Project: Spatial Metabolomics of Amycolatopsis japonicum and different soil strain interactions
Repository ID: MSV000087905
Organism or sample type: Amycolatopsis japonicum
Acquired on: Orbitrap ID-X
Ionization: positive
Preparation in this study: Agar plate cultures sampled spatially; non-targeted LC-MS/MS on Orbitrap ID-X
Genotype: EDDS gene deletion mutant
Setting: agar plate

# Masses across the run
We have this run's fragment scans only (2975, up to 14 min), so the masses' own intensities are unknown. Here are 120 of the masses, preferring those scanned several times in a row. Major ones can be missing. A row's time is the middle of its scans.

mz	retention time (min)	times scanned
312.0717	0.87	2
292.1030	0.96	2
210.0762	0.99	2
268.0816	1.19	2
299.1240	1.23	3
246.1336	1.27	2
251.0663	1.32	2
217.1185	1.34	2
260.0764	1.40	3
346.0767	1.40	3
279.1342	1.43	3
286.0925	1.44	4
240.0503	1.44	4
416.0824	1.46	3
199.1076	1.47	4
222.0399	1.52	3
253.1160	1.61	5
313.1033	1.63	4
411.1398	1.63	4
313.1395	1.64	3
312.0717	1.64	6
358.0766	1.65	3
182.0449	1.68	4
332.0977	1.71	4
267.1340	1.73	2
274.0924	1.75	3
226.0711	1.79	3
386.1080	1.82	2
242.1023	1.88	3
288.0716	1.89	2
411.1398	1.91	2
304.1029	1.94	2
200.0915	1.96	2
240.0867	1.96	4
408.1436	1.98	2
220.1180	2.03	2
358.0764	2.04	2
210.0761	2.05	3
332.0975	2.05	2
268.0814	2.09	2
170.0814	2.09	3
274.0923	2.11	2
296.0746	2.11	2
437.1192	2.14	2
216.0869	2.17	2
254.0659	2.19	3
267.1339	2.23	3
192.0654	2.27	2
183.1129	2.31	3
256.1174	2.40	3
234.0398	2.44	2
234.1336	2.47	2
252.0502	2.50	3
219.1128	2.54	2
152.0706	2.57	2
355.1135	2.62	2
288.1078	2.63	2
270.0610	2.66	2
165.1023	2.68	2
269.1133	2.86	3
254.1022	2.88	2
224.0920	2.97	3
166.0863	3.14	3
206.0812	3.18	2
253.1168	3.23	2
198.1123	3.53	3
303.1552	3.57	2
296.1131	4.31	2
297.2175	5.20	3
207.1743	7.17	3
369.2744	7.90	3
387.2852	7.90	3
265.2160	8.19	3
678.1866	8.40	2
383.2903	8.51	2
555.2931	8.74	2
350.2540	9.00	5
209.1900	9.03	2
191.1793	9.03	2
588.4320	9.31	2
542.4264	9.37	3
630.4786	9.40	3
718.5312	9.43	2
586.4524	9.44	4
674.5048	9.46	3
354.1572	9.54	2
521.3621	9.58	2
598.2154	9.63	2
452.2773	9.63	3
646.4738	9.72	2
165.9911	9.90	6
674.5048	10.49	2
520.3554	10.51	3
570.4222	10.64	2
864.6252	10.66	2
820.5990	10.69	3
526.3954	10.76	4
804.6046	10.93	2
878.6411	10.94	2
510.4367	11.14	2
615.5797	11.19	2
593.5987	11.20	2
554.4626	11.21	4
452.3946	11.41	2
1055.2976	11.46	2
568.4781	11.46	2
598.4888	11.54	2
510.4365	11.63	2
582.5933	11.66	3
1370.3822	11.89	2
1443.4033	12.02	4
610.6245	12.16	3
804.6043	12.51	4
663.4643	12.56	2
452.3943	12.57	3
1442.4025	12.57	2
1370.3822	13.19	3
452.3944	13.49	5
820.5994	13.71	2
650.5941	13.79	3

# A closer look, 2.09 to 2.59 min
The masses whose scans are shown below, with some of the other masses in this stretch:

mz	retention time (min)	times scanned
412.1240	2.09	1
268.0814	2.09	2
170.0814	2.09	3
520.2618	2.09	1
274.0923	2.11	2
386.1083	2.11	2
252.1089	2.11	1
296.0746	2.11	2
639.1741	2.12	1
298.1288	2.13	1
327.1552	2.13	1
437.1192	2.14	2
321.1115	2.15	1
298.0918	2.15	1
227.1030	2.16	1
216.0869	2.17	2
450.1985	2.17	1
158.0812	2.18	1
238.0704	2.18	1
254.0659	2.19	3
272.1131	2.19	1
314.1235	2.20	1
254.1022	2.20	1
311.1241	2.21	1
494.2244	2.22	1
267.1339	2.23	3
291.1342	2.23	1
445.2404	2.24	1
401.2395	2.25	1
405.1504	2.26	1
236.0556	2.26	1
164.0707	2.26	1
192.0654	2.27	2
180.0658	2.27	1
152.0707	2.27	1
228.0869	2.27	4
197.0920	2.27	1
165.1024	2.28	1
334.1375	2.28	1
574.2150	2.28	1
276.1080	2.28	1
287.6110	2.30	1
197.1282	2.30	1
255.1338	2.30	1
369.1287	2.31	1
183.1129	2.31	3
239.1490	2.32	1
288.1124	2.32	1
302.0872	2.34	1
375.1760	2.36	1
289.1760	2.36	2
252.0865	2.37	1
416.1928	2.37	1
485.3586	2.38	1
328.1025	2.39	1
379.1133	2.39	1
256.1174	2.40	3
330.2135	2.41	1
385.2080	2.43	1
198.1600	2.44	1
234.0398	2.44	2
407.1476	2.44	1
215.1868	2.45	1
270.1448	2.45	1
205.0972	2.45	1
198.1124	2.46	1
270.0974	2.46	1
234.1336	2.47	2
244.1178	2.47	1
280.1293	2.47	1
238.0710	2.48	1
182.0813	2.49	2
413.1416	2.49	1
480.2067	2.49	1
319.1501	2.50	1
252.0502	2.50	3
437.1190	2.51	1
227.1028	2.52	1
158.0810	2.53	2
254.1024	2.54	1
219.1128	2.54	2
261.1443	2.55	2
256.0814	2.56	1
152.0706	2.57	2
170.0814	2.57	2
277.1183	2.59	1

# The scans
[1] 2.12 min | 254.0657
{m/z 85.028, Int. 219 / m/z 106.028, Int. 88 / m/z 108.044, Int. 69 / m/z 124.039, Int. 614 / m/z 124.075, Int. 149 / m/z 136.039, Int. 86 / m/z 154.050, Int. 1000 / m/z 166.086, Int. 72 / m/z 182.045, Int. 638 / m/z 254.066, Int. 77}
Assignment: Composition C11H12NO6+; not identified further. Confidence 0.95.
Peak formulas, by exact mass: 85.028: C4H5O2+; 106.028: C6H4NO+; 108.044: C6H6NO+; 124.039: C6H6NO2+; 124.075: C7H10NO+; 136.039: C7H6NO2+; 154.050: C7H8NO3+; 166.086: C9H12NO2+ (loss of C2O4); 182.045: C8H8NO4+ (loss of C3H4O2); 254.066: C11H12NO6+ (precursor)

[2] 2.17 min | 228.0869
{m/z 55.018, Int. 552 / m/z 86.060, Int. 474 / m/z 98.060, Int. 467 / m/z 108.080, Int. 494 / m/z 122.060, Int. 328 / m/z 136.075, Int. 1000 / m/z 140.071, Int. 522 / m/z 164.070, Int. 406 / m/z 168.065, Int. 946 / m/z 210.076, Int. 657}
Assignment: Composition C10H14NO5+; not identified further. Confidence 1.00.
Peak formulas, by exact mass: 55.018: C3H3O+; 86.060: C4H8NO+; 98.060: C5H8NO+; 108.080: C7H10N+; 122.060: C7H8NO+; 136.075: C8H10NO+ (loss of C2H4O4); 140.071: C7H10NO2+ (loss of C3H4O3); 164.070: C9H10NO2+ (loss of CH2O2 + H2O); 168.065: C8H10NO3+ (loss of C2H4O2); 210.076: C10H12NO4+ (loss of H2O)

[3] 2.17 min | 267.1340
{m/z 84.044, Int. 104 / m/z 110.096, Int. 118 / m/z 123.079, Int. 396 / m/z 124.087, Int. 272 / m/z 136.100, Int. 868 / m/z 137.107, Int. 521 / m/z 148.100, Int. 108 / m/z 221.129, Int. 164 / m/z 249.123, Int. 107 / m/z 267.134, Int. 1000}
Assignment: C13H19N2O4+; most likely C13H18N2O4 as [M+H]+. No structure assigned. Confidence 0.84. Likely class: Carboxylic acids and derivatives.
Peak formulas, by exact mass: 84.044: C4H6NO+; 110.096: C7H12N+; 136.100: C8H12N2+•; 137.107: C8H13N2+; 148.100: C9H12N2+•; 249.123: C13H17N2O3+ (loss of H2O); 267.134: C13H19N2O4+ (precursor)

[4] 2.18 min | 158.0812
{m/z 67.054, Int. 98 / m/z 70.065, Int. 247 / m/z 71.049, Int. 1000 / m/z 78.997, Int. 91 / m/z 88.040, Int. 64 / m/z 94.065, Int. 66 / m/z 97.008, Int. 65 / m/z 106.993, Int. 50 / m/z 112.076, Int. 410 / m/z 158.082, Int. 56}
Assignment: C7H12NO3+; most likely C7H11NO3 as [M+H]+. No structure assigned. Confidence 0.79.
Peak formulas, by exact mass: 67.054: C5H7+ (loss of C2H5NO3); 70.065: C4H8N+ (loss of C3H4O3); 71.049: C4H7O+ (loss of C3H5NO2); 88.040: C3H6NO2+ (loss of C4H6O); 94.065: C6H8N+ (loss of CH2O2 + H2O); 112.076: C6H10NO+ (loss of CH2O2); 158.082: C7H12NO3+ (precursor)

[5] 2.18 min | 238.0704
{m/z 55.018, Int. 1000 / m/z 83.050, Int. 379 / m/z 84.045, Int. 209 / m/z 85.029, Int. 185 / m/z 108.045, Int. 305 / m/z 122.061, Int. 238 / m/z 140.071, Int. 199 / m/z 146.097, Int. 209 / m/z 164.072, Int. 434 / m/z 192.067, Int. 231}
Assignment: Fragments with one fitting formula: 85.029 C4H5O2+, 84.045 C4H6NO+, 83.050 C5H7O+, 55.018 C3H3O+.

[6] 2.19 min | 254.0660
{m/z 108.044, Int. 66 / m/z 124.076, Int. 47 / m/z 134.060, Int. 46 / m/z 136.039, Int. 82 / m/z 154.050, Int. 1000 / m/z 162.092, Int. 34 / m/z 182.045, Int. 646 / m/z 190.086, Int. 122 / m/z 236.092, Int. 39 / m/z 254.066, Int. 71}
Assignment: Composition C11H12NO6+; not identified further. Confidence 0.95.
Peak formulas, by exact mass: 108.044: C6H6NO+; 124.076: C7H10NO+; 134.060: C8H8NO+; 136.039: C7H6NO2+; 154.050: C7H8NO3+; 182.045: C8H8NO4+ (loss of C3H4O2); 254.066: C11H12NO6+ (precursor)

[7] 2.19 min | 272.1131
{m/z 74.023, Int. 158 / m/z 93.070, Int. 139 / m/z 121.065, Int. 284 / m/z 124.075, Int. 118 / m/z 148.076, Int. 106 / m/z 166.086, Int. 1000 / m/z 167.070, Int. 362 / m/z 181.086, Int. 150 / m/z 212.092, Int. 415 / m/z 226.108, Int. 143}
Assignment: Composition C12H18NO6+; not identified further. Confidence 0.99. Likely class: Carboxylic acids and derivatives.
Peak formulas, by exact mass: 74.023: C2H4NO2+; 93.070: C7H9+; 121.065: C8H9O+; 124.075: C7H10NO+; 148.076: C9H10NO+; 166.086: C9H12NO2+; 167.070: C9H11O3+; 181.086: C10H13O3+ (loss of C2H5NO3); 212.092: C10H14NO4+ (loss of C2H4O2); 226.108: C11H16NO4+ (loss of CH2O2)

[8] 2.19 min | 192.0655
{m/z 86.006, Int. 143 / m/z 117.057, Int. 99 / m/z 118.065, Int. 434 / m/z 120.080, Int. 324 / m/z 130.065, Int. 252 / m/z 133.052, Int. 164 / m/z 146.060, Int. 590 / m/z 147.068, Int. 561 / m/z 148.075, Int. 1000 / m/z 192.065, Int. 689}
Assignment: Composition C10H10NO3+; not identified further. Confidence 1.00.
Peak formulas, by exact mass: 118.065: C8H8N+ (loss of C2H2O3); 120.080: C8H10N+ (loss of C2O3); 130.065: C9H8N+ (loss of CH2O3); 133.052: C8H7NO+•; 146.060: C9H8NO+ (loss of CH2O2); 147.068: C9H9NO+•; 148.075: C9H10NO+ (loss of CO2); 192.065: C10H10NO3+ (precursor)

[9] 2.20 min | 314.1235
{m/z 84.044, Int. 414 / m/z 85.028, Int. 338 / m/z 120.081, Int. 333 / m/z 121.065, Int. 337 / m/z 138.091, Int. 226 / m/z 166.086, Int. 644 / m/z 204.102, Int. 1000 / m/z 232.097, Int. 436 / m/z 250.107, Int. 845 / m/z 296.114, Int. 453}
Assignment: C14H20NO7+; most likely C14H19NO7 as [M+H]+. No structure assigned. Confidence 0.79.
Peak formulas, by exact mass: 84.044: C4H6NO+; 85.028: C4H5O2+; 120.081: C8H10N+; 121.065: C8H9O+; 138.091: C8H12NO+; 166.086: C9H12NO2+; 204.102: C12H14NO2+; 232.097: C13H14NO3+; 250.107: C13H16NO4+ (loss of CH2O2 + H2O)

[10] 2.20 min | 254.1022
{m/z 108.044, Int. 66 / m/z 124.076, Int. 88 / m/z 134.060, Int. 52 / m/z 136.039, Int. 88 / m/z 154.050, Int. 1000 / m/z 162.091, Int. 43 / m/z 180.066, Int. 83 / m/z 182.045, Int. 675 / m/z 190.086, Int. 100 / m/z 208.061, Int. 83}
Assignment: Composition C12H16NO5+; not identified further. Confidence 1.00.
Peak formulas, by exact mass: 108.044: C6H6NO+; 124.076: C7H10NO+; 134.060: C8H8NO+; 136.039: C7H6NO2+; 154.050: C7H8NO3+; 162.091: C10H12NO+ (loss of C2H4O4); 180.066: C9H10NO3+ (loss of C3H6O2); 182.045: C8H8NO4+ (loss of C4H8O); 190.086: C11H12NO2+ (loss of CH2O2 + H2O); 208.061: C10H10NO4+ (loss of C2H6O)

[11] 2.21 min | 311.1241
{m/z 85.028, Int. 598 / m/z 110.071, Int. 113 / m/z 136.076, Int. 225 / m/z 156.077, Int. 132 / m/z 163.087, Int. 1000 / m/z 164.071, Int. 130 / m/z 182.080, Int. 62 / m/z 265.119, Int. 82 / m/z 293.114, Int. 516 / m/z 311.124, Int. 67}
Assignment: Best ion formula, uncertain: C14H19N2O6+. Confidence 0.76.
Peak formulas, by exact mass: 85.028: C4H5O2+; 136.076: C8H10NO+; 163.087: C9H11N2O+; 164.071: C9H10NO2+; 182.080: C9H12NO3+; 311.124: C14H19N2O6+ (precursor)

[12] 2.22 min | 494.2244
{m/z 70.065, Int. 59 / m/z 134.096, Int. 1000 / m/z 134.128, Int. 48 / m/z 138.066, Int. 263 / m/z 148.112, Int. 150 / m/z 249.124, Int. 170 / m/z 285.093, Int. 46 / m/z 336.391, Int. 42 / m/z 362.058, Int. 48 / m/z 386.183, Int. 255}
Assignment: Fragments with one fitting formula: 148.112 C10H14N+, 138.066 C6H8N3O+, 134.096 C9H12N+, 70.065 C4H8N+.

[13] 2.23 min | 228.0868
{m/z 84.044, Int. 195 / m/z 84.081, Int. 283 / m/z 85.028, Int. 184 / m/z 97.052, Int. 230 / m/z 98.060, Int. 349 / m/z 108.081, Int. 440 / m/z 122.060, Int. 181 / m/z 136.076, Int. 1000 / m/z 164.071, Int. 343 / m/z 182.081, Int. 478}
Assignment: Composition C10H14NO5+; not identified further. Confidence 1.00.
Peak formulas, by exact mass: 84.044: C4H6NO+; 84.081: C5H10N+; 85.028: C4H5O2+; 98.060: C5H8NO+; 108.081: C7H10N+; 122.060: C7H8NO+; 136.076: C8H10NO+ (loss of C2H4O4); 164.071: C9H10NO2+ (loss of CH2O2 + H2O); 182.081: C9H12NO3+ (loss of CH2O2)

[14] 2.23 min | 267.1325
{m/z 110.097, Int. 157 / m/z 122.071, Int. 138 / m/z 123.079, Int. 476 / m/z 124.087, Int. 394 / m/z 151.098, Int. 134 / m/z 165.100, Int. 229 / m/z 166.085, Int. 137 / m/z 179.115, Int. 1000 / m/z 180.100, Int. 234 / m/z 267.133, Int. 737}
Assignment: C11H20N2NaO4+; most likely C11H20N2O4 as [M+Na]+. No structure assigned. Confidence 0.96. Likely class: Carboxylic acids and derivatives.
Peak formulas, by exact mass: 110.097: C7H12N+; 165.100: C7H14N2NaO+; 166.085: C7H13NNaO2+; 179.115: C8H16N2NaO+ (loss of C3H4O3); 180.100: C8H15NNaO2+ (loss of C3H5NO2); 267.133: C11H20N2NaO4+ (precursor)
Possible structures for C11H20N2O4 [M+Na]+ (probability): CC(=O)NCCCCCC(NC(C)=O)C(=O)O (in silico) 0.08; CC(=O)NC(CCCCN(C)C(C)=O)C(=O)O (in silico) 0.07; none of these 0.85

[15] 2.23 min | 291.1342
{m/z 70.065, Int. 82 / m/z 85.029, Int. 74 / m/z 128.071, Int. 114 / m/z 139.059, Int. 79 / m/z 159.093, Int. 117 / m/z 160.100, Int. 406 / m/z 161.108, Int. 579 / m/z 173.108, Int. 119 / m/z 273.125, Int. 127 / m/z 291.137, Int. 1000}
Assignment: Mass differences fit C5H8O4 to 159.093. Fragments with one fitting formula: 70.065 C4H8N+.

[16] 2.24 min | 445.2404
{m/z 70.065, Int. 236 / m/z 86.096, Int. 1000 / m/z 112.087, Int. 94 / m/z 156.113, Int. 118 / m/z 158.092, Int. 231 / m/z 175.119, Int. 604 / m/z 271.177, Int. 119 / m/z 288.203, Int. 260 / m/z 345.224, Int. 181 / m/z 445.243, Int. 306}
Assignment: C18H33N6O7+; most likely C18H32N6O7 as [M+H]+. No structure assigned. Confidence 0.94.
Peak formulas, by exact mass: 70.065: C4H8N+; 86.096: C5H12N+; 112.087: C5H10N3+; 156.113: C7H14N3O+; 158.092: C6H12N3O2+; 175.119: C6H15N4O2+; 288.203: C12H26N5O3+; 345.224: C14H29N6O4+; 445.243: C18H33N6O7+ (precursor)

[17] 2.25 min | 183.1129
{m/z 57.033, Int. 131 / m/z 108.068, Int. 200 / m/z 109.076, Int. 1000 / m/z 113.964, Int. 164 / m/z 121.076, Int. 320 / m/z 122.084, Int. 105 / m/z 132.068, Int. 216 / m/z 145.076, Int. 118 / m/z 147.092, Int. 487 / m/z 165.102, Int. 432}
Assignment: C9H15N2O2+; most likely C9H14N2O2 as [M+H]+. No structure assigned. Confidence 0.75.
Peak formulas, by exact mass: 57.033: C3H5O+; 108.068: C6H8N2+•; 109.076: C6H9N2+ (loss of C3H6O2); 121.076: C7H9N2+ (loss of C2H6O2); 122.084: C7H10N2+•; 132.068: C8H8N2+•; 147.092: C9H11N2+ (loss of 2 H2O); 165.102: C9H13N2O+ (loss of H2O)

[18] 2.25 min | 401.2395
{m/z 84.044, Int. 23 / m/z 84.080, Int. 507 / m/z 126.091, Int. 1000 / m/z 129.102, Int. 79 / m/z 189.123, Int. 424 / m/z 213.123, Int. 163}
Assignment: C18H33N4O6+; most likely C18H32N4O6 as [M+H]+. No structure assigned. Confidence 1.00. Likely class: Carboxylic acids and derivatives.
Peak formulas, by exact mass: 84.080: C5H10N+; 126.091: C7H12NO+; 129.102: C6H13N2O+; 189.123: C8H17N2O3+; 213.123: C10H17N2O3+
Possible structures for C18H32N4O6 [M+H]+ (probability): CC(=O)NCCCCC(NC(=O)C(CCCCNC(C)=O)NC(C)=O)C(=O)O 0.43; none of these 0.57

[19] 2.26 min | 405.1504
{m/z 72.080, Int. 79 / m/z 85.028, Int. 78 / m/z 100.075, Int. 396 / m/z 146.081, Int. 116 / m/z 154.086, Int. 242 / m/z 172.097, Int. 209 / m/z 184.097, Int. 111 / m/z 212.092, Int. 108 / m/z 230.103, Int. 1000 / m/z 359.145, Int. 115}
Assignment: C16H25N2O10+; most likely C16H24N2O10 as [M+H]+. No structure assigned. Confidence 0.83. Likely class: Carboxylic acids and derivatives.
Peak formulas, by exact mass: 72.080: C4H10N+; 85.028: C4H5O2+; 100.075: C5H10NO+; 146.081: C6H12NO3+; 154.086: C8H12NO2+; 172.097: C8H14NO3+; 184.097: C9H14NO3+; 212.092: C10H14NO4+; 230.103: C10H16NO5+; 359.145: C15H23N2O8+ (loss of CH2O2)

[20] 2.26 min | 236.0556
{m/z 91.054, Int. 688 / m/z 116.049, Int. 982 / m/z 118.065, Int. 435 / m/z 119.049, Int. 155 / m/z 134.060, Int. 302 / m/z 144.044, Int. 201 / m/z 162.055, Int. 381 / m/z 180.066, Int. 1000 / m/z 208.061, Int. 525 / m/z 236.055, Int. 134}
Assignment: Composition C11H10NO5+; not identified further. Confidence 1.00.
Peak formulas, by exact mass: 91.054: C7H7+; 116.049: C8H6N+; 118.065: C8H8N+; 119.049: C8H7O+; 134.060: C8H8NO+; 144.044: C9H6NO+ (loss of C2H4O4); 162.055: C9H8NO2+ (loss of C2H2O3); 180.066: C9H10NO3+ (loss of C2O2); 208.061: C10H10NO4+ (loss of CO); 236.055: C11H10NO5+ (precursor)

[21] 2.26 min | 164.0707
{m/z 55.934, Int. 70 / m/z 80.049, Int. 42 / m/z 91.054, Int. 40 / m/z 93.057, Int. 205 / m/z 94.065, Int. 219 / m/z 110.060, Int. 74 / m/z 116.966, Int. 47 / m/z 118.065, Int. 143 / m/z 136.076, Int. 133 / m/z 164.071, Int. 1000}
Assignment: Composition C9H10NO2+; not identified further. Confidence 0.94.
Peak formulas, by exact mass: 80.049: C5H6N+ (loss of C4H4O2); 91.054: C7H7+ (loss of C2H3NO2); 93.057: C6H7N+•; 94.065: C6H8N+ (loss of C3H2O2); 110.060: C6H8NO+ (loss of C3H2O); 118.065: C8H8N+ (loss of CH2O2); 136.076: C8H10NO+ (loss of CO); 164.071: C9H10NO2+ (precursor)

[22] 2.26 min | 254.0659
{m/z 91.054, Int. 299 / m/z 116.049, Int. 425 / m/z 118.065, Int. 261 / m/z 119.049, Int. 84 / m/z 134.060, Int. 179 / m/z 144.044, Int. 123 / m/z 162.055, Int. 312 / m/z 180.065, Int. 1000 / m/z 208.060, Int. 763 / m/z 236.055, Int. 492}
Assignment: C11H12NO6+; most likely C11H11NO6 as [M+H]+. No structure assigned. Confidence 0.97.
Peak formulas, by exact mass: 91.054: C7H7+; 116.049: C8H6N+; 118.065: C8H8N+; 119.049: C8H7O+; 134.060: C8H8NO+; 144.044: C9H6NO+; 162.055: C9H8NO2+ (loss of C2H4O4); 180.065: C9H10NO3+ (loss of C2H2O3); 208.060: C10H10NO4+ (loss of CH2O2); 236.055: C11H10NO5+ (loss of H2O)

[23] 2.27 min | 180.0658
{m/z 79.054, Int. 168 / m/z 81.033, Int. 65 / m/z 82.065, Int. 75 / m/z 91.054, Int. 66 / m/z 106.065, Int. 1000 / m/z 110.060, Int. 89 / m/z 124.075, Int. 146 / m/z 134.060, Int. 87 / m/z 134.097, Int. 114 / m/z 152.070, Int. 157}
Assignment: Composition C9H10NO3+; not identified further. Confidence 1.00.
Peak formulas, by exact mass: 79.054: C6H7+; 81.033: C5H5O+ (loss of C4H5NO2); 82.065: C5H8N+ (loss of C4H2O3); 91.054: C7H7+ (loss of C2H3NO3); 106.065: C7H8N+ (loss of C2H2O3); 110.060: C6H8NO+ (loss of C3H2O2); 124.075: C7H10NO+ (loss of C2O2); 134.060: C8H8NO+ (loss of CH2O2); 152.070: C8H10NO2+ (loss of CO)

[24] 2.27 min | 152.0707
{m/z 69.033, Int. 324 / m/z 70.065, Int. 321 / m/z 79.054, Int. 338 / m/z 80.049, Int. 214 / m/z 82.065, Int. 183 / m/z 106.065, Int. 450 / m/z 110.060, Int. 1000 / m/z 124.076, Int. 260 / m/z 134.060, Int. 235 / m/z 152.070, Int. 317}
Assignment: Composition C8H10NO2+; not identified further. Confidence 1.00.
Peak formulas, by exact mass: 69.033: C4H5O+ (loss of C4H5NO); 70.065: C4H8N+ (loss of C4H2O2); 79.054: C6H7+ (loss of C2H3NO2); 80.049: C5H6N+ (loss of C3H4O2); 82.065: C5H8N+ (loss of C3H2O2); 106.065: C7H8N+ (loss of CH2O2); 110.060: C6H8NO+ (loss of C2H2O); 124.076: C7H10NO+ (loss of CO); 134.060: C8H8NO+ (loss of H2O); 152.070: C8H10NO2+ (precursor)

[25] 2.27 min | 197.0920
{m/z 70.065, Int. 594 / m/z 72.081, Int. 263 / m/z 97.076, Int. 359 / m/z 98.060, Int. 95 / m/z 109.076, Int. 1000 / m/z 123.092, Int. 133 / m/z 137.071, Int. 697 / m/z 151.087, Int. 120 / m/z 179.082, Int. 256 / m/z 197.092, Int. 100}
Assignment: Composition C9H13N2O3+; not identified further. Confidence 0.99.
Peak formulas, by exact mass: 70.065: C4H8N+; 72.081: C4H10N+; 97.076: C5H9N2+; 98.060: C5H8NO+ (loss of C4H5NO2); 109.076: C6H9N2+ (loss of C3H4O3); 123.092: C7H11N2+ (loss of C2H2O3); 137.071: C7H9N2O+ (loss of C2H4O2); 151.087: C8H11N2O+ (loss of CH2O2); 179.082: C9H11N2O2+ (loss of H2O); 197.092: C9H13N2O3+ (precursor)

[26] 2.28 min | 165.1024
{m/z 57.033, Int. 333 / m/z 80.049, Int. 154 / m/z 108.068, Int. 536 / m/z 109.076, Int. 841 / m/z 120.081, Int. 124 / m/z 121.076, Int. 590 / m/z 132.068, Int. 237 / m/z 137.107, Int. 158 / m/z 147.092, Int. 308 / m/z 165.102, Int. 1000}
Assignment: Composition C9H13N2O+; not identified further. Confidence 1.00.
Peak formulas, by exact mass: 57.033: C3H5O+; 80.049: C5H6N+ (loss of C4H7NO); 108.068: C6H8N2+•; 109.076: C6H9N2+ (loss of C3H4O); 120.081: C8H10N+ (loss of CH3NO); 121.076: C7H9N2+ (loss of C2H4O); 132.068: C8H8N2+•; 137.107: C8H13N2+ (loss of CO); 147.092: C9H11N2+ (loss of H2O); 165.102: C9H13N2O+ (precursor)

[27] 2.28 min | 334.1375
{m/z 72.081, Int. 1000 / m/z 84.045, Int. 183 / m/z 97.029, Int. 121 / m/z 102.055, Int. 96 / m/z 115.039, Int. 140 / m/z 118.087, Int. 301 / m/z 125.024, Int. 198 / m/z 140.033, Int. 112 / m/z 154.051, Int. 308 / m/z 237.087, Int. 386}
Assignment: C14H21N3NaO5+; most likely C14H21N3O5 as [M+Na]+. No structure assigned. Confidence 0.92. Likely class: Polypeptides. A better scan would help confirm this.
Peak formulas, by exact mass: 72.081: C4H10N+; 84.045: C4H6NO+; 97.029: C5H5O2+; 102.055: C4H8NO2+; 115.039: C5H7O3+; 118.087: C5H12NO2+; 125.024: C6H5O3+; 154.051: C8H7N2Na+•; 237.087: C11H13N2O4+ (loss of C3H8NNaO)
Possible structures for C14H21N3O5 [M+Na]+ (probability): CC(=O)NCC(=O)N1CCCC1C(=O)N1CCCC1C(=O)O (in silico) 0.14; CC(NC=O)C(=O)N1CCCC1C(=O)N1CCCC1C(=O)O (in silico) 0.04; none of these 0.82

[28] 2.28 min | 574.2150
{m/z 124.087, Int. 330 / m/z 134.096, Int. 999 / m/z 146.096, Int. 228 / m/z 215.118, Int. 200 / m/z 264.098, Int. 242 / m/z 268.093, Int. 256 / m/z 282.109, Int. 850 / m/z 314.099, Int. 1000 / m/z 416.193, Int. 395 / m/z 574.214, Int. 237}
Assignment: Fragments with one fitting formula: 146.096 C10H12N+, 134.096 C9H12N+, 124.087 C6H10N3+.

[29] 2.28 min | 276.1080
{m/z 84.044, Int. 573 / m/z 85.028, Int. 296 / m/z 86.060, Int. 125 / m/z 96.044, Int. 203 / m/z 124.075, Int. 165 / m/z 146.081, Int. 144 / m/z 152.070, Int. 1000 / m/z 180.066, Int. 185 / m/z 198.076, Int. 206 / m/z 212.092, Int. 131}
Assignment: Composition C11H18NO7+; not identified further. Confidence 1.00. Likely class: Carboxylic acids and derivatives.
Peak formulas, by exact mass: 84.044: C4H6NO+; 85.028: C4H5O2+; 86.060: C4H8NO+; 96.044: C5H6NO+; 124.075: C7H10NO+; 146.081: C6H12NO3+; 152.070: C8H10NO2+; 180.066: C9H10NO3+; 198.076: C9H12NO4+ (loss of C2H6O3); 212.092: C10H14NO4+ (loss of CH2O2 + H2O)

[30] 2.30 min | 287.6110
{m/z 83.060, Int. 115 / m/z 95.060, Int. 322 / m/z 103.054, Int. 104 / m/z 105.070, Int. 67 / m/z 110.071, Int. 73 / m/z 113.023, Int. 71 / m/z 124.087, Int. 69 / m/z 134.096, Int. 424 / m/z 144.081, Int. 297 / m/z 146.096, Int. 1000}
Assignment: Fragments with one fitting formula: 83.060 C4H7N2+.

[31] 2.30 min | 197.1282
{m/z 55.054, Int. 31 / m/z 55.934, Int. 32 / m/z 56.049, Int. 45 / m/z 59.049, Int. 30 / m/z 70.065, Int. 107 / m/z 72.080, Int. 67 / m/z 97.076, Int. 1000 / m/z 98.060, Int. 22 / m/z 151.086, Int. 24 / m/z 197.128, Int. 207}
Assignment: C10H17N2O2+; most likely C10H16N2O2 as [M+H]+. No structure assigned. Confidence 0.88.
Peak formulas, by exact mass: 56.049: C3H6N+; 70.065: C4H8N+; 72.080: C4H10N+; 97.076: C5H9N2+; 197.128: C10H17N2O2+ (precursor)
Possible structures for C10H16N2O2 [M+H]+ (probability): [5-(4,5-dimethylimidazol-1-yl)oxolan-2-yl]methanol, Cc1ncn(C2CCC(CO)O2)c1C 0.13; none of these 0.87

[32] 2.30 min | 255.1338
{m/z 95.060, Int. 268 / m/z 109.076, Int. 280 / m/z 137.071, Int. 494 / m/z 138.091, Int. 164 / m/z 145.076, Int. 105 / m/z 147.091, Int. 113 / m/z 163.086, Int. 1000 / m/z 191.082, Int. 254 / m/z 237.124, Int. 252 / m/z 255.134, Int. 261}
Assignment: Best ion formula, uncertain: C12H19N2O4+. Confidence 0.58.
Peak formulas, by exact mass: 95.060: C5H7N2+; 109.076: C6H9N2+; 137.071: C7H9N2O+; 138.091: C8H12NO+; 145.076: C9H9N2+; 147.091: C9H11N2+; 163.086: C9H11N2O+ (loss of C3H8O3); 191.082: C10H11N2O2+; 237.124: C12H17N2O3+ (loss of H2O); 255.134: C12H19N2O4+ (precursor)

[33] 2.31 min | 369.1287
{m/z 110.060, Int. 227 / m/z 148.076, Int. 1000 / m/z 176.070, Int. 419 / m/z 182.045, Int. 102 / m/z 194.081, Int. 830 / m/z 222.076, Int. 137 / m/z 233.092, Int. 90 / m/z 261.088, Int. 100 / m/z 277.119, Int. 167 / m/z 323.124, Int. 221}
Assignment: Best ion formula, uncertain: C16H21N2O8+. Confidence 0.51.
Peak formulas, by exact mass: 110.060: C6H8NO+; 148.076: C9H10NO+; 176.070: C10H10NO2+; 182.045: C8H8NO4+; 194.081: C10H12NO3+; 222.076: C11H12NO4+; 233.092: C12H13N2O3+; 277.119: C14H17N2O4+ (loss of C2H4O4); 323.124: C15H19N2O6+ (loss of CH2O2)

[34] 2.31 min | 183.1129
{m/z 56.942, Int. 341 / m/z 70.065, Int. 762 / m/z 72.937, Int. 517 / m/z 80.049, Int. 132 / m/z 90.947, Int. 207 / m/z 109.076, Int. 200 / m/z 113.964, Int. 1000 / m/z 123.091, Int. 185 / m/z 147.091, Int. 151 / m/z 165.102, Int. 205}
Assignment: Composition C9H15N2O2+; not identified further. A better scan would help confirm this. Much of the strong signal is not assigned to this ion.

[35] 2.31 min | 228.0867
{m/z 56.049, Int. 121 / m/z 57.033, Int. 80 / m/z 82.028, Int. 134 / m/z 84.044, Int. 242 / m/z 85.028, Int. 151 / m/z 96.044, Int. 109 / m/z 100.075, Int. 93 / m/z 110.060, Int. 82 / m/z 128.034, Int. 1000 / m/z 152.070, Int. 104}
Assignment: Composition C10H14NO5+; not identified further. Confidence 0.99.
Peak formulas, by exact mass: 56.049: C3H6N+; 57.033: C3H5O+; 82.028: C4H4NO+; 84.044: C4H6NO+; 85.028: C4H5O2+; 96.044: C5H6NO+; 100.075: C5H10NO+; 110.060: C6H8NO+; 128.034: C5H6NO3+; 152.070: C8H10NO2+ (loss of C2H4O3)

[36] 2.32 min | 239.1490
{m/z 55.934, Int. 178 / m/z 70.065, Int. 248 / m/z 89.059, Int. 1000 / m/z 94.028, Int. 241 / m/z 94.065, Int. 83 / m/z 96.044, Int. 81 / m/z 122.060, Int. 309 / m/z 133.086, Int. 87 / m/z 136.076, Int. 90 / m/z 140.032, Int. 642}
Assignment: Fragments with one fitting formula: 133.086 C6H13O3+, 122.060 C7H8NO+, 96.044 C5H6NO+, 94.065 C6H8N+, 94.028 C5H4NO+, 89.059 C4H9O2+, 70.065 C4H8N+.

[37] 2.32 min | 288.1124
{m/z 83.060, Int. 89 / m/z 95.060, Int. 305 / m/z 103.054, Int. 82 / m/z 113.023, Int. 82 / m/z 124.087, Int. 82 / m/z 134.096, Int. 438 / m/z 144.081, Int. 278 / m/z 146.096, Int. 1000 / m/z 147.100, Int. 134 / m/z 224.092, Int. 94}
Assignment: Fragments with one fitting formula: 146.096 C10H12N+, 144.081 C10H10N+, 134.096 C9H12N+, 124.087 C6H10N3+, 113.023 C5H5O3+, 103.054 C8H7+, 95.060 C5H7N2+, 83.060 C4H7N2+. Candidate ion formulas, none certain: C10H18N5O3S+ 0.38.

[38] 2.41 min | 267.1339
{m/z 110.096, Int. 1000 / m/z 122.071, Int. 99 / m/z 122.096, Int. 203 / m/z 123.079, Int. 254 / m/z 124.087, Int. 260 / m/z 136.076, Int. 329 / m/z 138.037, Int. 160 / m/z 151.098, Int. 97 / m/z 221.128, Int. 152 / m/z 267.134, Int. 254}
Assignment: C13H19N2O4+; most likely C13H18N2O4 as [M+H]+. No structure assigned. Confidence 0.80.
Peak formulas, by exact mass: 110.096: C7H12N+; 122.096: C8H12N+; 136.076: C8H10NO+; 221.128: C12H17N2O2+ (loss of CH2O2); 267.134: C13H19N2O4+ (precursor)

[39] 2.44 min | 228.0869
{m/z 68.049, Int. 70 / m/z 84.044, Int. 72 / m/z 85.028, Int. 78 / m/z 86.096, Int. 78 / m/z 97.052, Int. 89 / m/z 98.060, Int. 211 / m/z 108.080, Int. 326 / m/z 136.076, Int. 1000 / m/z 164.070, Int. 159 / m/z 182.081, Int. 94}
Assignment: Composition C10H14NO5+; not identified further. Confidence 1.00. Likely class: Carboxylic acids and derivatives.
Peak formulas, by exact mass: 68.049: C4H6N+; 84.044: C4H6NO+; 85.028: C4H5O2+; 98.060: C5H8NO+; 108.080: C7H10N+; 136.076: C8H10NO+ (loss of C2H4O4); 164.070: C9H10NO2+ (loss of CH2O2 + H2O); 182.081: C9H12NO3+ (loss of CH2O2)

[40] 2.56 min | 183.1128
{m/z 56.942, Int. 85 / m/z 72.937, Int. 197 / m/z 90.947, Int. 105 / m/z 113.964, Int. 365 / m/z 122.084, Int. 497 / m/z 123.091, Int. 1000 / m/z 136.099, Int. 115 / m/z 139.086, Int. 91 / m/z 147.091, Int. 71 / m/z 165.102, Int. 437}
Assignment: C9H15N2O2+; most likely C9H14N2O2 as [M+H]+. No structure assigned. Confidence 0.93. Likely class: Diazines.
Peak formulas, by exact mass: 122.084: C7H10N2+•; 123.091: C7H11N2+ (loss of C2H4O2); 136.099: C8H12N2+•; 139.086: C7H11N2O+ (loss of C2H4O); 147.091: C9H11N2+ (loss of 2 H2O); 165.102: C9H13N2O+ (loss of H2O)

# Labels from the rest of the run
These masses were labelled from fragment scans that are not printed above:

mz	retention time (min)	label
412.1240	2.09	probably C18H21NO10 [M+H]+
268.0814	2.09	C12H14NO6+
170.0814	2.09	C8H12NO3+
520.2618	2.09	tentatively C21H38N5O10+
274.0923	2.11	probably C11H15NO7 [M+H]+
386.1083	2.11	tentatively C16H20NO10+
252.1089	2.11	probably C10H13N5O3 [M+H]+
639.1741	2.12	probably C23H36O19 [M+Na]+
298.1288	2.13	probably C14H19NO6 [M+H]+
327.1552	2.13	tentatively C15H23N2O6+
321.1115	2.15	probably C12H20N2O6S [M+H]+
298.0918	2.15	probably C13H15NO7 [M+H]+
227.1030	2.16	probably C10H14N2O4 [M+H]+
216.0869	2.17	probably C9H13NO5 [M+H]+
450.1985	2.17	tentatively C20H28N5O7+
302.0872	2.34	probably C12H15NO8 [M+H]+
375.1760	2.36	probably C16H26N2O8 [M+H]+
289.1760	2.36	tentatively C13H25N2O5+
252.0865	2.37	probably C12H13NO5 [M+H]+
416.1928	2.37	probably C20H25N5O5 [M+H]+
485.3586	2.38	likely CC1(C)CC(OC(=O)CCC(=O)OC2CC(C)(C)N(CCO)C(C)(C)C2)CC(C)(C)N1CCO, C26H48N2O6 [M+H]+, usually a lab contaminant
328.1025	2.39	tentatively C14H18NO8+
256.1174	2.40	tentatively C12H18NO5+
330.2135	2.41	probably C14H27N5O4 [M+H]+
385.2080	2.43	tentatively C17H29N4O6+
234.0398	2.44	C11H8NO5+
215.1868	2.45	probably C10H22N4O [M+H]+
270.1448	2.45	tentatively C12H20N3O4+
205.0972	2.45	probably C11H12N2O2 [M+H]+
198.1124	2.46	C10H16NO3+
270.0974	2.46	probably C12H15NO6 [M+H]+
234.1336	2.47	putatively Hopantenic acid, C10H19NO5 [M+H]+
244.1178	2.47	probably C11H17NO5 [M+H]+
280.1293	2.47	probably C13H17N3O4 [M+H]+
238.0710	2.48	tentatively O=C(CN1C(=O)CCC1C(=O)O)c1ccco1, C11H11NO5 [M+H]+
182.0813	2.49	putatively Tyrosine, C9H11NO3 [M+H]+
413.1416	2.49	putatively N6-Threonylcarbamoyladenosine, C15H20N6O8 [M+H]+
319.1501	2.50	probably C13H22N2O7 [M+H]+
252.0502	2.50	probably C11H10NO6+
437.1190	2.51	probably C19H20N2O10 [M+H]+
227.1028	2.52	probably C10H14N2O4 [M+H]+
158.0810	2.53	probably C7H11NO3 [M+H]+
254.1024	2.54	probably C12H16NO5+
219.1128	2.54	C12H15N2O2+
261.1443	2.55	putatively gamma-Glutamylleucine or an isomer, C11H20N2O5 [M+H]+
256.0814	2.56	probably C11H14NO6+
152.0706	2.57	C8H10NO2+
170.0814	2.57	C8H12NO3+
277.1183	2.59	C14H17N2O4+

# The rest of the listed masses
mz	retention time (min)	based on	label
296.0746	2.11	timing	probably [M+Na]+ of the molecule that gives 274.0923 (C11H15NO7)
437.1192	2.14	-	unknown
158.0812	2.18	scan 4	probably C7H11NO3 [M+H]+
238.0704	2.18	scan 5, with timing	probably [M+H-2H2O]+ of the molecule that gives 274.0923 (C11H15NO7)
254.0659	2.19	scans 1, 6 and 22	probably C11H11NO6 [M+H]+
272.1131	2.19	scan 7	C12H18NO6+
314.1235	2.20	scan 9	probably C14H19NO7 [M+H]+
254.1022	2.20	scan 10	C12H16NO5+
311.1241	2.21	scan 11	tentatively C14H19N2O6+
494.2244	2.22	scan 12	unknown
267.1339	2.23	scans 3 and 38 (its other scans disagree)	probably C13H18N2O4 [M+H]+
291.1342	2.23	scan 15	unknown
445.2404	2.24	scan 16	probably C18H32N6O7 [M+H]+
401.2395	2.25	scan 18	probably C18H32N4O6 [M+H]+
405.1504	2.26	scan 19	probably C16H24N2O10 [M+H]+
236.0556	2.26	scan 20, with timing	probably [M+H-H2O]+ of the molecule that gives 254.0659 (C11H11NO6)
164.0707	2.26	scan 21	C9H10NO2+
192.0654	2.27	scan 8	C10H10NO3+
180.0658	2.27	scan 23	C9H10NO3+
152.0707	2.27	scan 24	C8H10NO2+
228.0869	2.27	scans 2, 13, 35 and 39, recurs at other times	C10H14NO5+ (perhaps background, or a peak's tail)
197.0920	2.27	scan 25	C9H13N2O3+
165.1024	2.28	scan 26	C9H13N2O+
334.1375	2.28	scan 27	probably C14H21N3O5 [M+Na]+
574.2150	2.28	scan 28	unknown
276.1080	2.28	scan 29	C11H18NO7+
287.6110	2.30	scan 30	unknown
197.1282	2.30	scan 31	probably C10H16N2O2 [M+H]+
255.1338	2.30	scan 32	tentatively C12H19N2O4+
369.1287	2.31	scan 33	tentatively C16H21N2O8+
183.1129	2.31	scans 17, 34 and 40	probably C9H14N2O2 [M+H]+
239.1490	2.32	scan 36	unknown
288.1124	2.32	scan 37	unknown
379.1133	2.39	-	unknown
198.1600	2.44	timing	probably [M+H-NH3]+ of the molecule that gives 215.1868 (C10H22N4O)
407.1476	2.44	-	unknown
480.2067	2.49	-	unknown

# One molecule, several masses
- At 2.11 min, 3 masses probably come from one molecule, C11H15NO7: 274.0923 [M+H]+, 296.0746 [M+Na]+ and 238.0704 [M+H-2H2O]+.
- At 2.19 min, 2 masses probably come from one molecule, C11H11NO6: 254.0659 [M+H]+ and 236.0556 [M+H-H2O]+.
- At 2.45 min, 2 masses probably come from one molecule, C10H22N4O: 215.1868 [M+H]+ and 198.1600 [M+H-NH3]+.